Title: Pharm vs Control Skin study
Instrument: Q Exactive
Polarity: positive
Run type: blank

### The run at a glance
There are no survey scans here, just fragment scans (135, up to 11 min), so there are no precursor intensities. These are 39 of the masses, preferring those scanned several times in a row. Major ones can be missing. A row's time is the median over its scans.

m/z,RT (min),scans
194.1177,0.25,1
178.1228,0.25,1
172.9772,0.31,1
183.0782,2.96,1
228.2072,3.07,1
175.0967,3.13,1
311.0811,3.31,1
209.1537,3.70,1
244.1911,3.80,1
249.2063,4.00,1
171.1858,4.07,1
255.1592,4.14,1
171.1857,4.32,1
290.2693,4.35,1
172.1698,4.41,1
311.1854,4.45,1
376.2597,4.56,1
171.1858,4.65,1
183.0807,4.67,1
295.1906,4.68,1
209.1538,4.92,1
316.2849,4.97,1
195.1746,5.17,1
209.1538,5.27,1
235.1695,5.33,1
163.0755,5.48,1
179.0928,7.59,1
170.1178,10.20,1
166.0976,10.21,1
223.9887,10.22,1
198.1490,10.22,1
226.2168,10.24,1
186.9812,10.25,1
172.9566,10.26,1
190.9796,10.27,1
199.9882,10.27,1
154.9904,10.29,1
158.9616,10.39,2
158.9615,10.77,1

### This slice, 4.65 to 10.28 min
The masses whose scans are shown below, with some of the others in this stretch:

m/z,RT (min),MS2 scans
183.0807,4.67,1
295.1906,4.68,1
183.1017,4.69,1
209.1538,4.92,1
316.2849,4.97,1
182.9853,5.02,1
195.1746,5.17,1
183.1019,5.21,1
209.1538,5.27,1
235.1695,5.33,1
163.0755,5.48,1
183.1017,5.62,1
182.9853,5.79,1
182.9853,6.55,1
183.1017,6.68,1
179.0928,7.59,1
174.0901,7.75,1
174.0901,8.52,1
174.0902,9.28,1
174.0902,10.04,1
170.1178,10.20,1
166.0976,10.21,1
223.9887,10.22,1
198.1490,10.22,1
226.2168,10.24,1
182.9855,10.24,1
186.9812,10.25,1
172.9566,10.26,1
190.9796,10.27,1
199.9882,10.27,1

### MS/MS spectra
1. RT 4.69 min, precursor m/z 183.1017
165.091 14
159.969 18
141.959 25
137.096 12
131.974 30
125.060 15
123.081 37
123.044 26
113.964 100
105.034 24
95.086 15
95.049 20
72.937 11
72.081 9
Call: Assigned ions: 123.081 C8H11O+, 123.044 C7H7O2+, 105.034 C7H5O+. C10H15O3+; most likely C10H14O3 as [M+H]+. No structure assigned. Some main peaks are unassigned, so the spectrum may be mixed.

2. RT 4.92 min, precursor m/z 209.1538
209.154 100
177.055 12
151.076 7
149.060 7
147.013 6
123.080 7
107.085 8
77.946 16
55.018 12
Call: Assigned ions: 151.076 C9H11O2+, 107.085 C8H11+, 55.018 C3H3O+. Best ion formula, uncertain: C13H21O2+.

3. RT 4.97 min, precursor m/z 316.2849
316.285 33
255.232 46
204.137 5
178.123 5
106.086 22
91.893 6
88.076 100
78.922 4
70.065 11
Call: Assigned ions: 255.232 C16H31O2+, 106.086 C4H12NO2+, 88.076 C4H10NO+, 70.065 C4H8N+. [M+H]+ of C18H37NO3; probably N,N-bis(2-hydroxyethyl)tetradecanamide, CCCCCCCCCCCCCC(=O)N(CCO)CCO or a near isomer. Class: Fatty Acyls.

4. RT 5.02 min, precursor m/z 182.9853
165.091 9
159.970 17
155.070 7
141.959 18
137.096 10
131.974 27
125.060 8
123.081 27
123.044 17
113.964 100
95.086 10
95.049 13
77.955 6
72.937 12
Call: Probably not a sample metabolite as such: iron adduct ion, FeC5H7N2O2+. This scan alone may not settle the call.

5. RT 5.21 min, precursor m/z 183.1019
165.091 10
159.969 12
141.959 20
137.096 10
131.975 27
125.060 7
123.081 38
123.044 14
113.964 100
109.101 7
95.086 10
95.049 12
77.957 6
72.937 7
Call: Fragments: 123.081 C8H11O+, 123.044 C7H7O2+, 95.086 C7H11+, 95.049 C6H7O+. C10H15O3+; most likely C10H14O3 as [M+H]+. No structure assigned. Some main peaks are unassigned, so the spectrum may be mixed.

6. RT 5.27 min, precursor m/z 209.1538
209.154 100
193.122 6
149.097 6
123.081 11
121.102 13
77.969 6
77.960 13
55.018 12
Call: C13H21O2+; most likely C13H20O2 as [M+H]+. No structure assigned.
Chance of each structure for C13H20O2 [M+H]+: 0.11 4,6,10,12-Tridecatetraene-2,8-diol, C=CC=CCC(O)C=CC=CCC(C)O | 0.05 CC1=C(C(=O)CC(C)O)C(C)(C)CC=C1 | 0.05 2,6-dimethoxy-1-methyl-1,2,3,4,5,8-hexahydronaphthalene, COC1=CCC2=C(CCC(OC)C2C)C1 | 0.79 none of these

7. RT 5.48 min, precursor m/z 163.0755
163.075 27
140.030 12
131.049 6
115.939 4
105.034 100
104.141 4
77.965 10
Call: C10H11O2+; most likely C10H10O2 as [M+H]+. No structure assigned.
Chance of each structure for C10H10O2 [M+H]+: 0.38 [6-(2-methoxyethenyl)cyclohexa-2,4-dien-1-ylidene]methanone, COC=CC1C=CC=CC1=C=O | 0.15 1-(7-methoxycyclohepta-1,3,4,6-tetraen-1-yl)ethanone, COC1=CC=C=CC=C1C(C)=O | 0.11 Benzoylacetone, CC(=O)CC(=O)c1ccccc1 | 0.11 Allyl benzoate, C=CCOC(=O)c1ccccc1 | 0.25 none of these

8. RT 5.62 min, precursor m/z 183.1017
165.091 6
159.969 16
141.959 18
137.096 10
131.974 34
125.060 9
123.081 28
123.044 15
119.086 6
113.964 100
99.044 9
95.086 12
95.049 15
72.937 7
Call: Peaks explained: 123.081 C8H11O+, 123.044 C7H7O2+, 95.086 C7H11+, 95.049 C6H7O+. C10H15O3+; most likely C10H14O3 as [M+H]+. No structure assigned. Some main peaks are unassigned, so the spectrum may be mixed.

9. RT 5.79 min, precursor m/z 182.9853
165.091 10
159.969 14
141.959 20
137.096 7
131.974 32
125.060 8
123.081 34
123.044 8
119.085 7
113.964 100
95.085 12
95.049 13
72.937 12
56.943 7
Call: Reads as inorganic or metal-containing ion. This scan alone may not settle the call.

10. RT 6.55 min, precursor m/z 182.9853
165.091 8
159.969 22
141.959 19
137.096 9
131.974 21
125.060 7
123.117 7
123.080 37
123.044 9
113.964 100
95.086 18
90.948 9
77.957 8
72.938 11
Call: Reads as inorganic or metal-containing ion. This scan alone may not settle the call.

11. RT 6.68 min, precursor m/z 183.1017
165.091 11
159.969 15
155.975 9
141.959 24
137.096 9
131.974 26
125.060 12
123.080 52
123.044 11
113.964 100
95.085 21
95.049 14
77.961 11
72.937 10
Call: Fragment formulas: 123.080 C8H11O+, 95.085 C7H11+. C10H15O3+; most likely C10H14O3 as [M+H]+. No structure assigned. Some main peaks are unassigned, so the spectrum may be mixed.

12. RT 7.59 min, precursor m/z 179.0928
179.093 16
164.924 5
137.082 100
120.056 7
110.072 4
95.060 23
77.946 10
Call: Assigned product ions: 137.082 C6H9N4+, 120.056 C6H6N3+, 95.060 C5H7N2+. C8H11N4O+; most likely C8H10N4O as [M+H]+. No structure assigned.

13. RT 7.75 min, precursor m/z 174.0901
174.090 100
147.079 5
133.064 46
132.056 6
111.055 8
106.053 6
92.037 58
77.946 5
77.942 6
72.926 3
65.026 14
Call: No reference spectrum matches. No confident formula. Small ions: 132.056 C7H6N3+.

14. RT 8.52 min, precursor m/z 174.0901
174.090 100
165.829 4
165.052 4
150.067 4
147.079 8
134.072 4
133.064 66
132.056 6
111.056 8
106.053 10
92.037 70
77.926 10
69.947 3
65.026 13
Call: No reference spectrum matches. No confident formula. Losses from the precursor: HCN to 147.079. Small ions: 134.072 C7H8N3+, 132.056 C7H6N3+.

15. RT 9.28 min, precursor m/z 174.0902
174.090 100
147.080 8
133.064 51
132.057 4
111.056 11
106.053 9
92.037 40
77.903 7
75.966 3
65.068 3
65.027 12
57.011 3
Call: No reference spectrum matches. No confident formula. Losses from the precursor: HCN to 147.080.

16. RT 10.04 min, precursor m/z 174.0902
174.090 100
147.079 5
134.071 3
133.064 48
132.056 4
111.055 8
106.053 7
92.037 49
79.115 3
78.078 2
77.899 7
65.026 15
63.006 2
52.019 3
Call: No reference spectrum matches. No confident formula. Losses from the precursor: HCN to 147.079. Small ions: 134.071 C7H8N3+, 132.056 C7H6N3+.

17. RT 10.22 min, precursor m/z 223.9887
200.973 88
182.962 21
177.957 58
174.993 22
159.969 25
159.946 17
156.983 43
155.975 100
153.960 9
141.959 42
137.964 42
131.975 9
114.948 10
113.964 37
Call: Reads as inorganic or metal-containing ion.

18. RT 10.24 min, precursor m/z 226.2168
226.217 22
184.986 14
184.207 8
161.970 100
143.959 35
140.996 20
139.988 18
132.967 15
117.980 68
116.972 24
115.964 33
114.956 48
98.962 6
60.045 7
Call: Best ion formula, uncertain: C14H28NO+. The call may need more than this one scan. Some main peaks are unassigned, so the spectrum may be mixed.

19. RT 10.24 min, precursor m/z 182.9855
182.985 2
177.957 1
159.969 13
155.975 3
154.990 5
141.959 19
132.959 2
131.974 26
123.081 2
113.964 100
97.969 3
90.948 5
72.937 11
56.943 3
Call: Reads as inorganic or metal-containing ion.

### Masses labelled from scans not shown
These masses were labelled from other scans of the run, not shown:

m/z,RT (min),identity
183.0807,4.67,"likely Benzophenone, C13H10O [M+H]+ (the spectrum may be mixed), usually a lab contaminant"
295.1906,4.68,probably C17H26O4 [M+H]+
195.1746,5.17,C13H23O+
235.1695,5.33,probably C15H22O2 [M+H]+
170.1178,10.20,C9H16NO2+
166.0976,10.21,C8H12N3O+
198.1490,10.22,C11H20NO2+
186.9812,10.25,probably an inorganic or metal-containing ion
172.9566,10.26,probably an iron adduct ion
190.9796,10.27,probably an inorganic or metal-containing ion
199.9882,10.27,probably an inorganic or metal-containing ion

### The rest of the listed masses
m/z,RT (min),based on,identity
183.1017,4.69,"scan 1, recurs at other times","probably C10H14O3 [M+H]+ (the spectrum may be mixed) (perhaps background, or a peak's tail)"
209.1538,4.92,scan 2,tentatively C13H21O2+
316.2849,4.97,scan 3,"likely N,N-bis(2-hydroxyethyl)tetradecanamide or an isomer, C18H37NO3 [M+H]+, usually a lab contaminant"
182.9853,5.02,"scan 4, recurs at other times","probably an iron adduct ion (perhaps background, or a peak's tail)"
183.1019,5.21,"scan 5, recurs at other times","probably C10H14O3 [M+H]+ (the spectrum may be mixed) (perhaps background, or a peak's tail)"
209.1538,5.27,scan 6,probably C13H20O2 [M+H]+
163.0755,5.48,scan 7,probably C10H10O2 [M+H]+
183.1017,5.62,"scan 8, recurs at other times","probably C10H14O3 [M+H]+ (the spectrum may be mixed) (perhaps background, or a peak's tail)"
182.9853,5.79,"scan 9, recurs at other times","probably an inorganic or metal-containing ion (perhaps background, or a peak's tail)"
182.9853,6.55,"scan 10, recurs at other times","probably an inorganic or metal-containing ion (perhaps background, or a peak's tail)"
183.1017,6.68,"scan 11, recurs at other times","probably C10H14O3 [M+H]+ (the spectrum may be mixed) (perhaps background, or a peak's tail)"
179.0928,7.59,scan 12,probably C8H10N4O [M+H]+
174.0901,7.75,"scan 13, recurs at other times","unlabelled (perhaps background, or a peak's tail)"
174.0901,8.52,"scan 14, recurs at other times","unlabelled (perhaps background, or a peak's tail)"
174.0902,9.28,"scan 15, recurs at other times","unlabelled (perhaps background, or a peak's tail)"
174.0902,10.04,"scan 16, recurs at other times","unlabelled (perhaps background, or a peak's tail)"
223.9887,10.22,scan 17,probably an inorganic or metal-containing ion
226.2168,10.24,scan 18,tentatively C14H28NO+ (the spectrum may be mixed)
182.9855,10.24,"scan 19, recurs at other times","probably an inorganic or metal-containing ion (perhaps background, or a peak's tail)"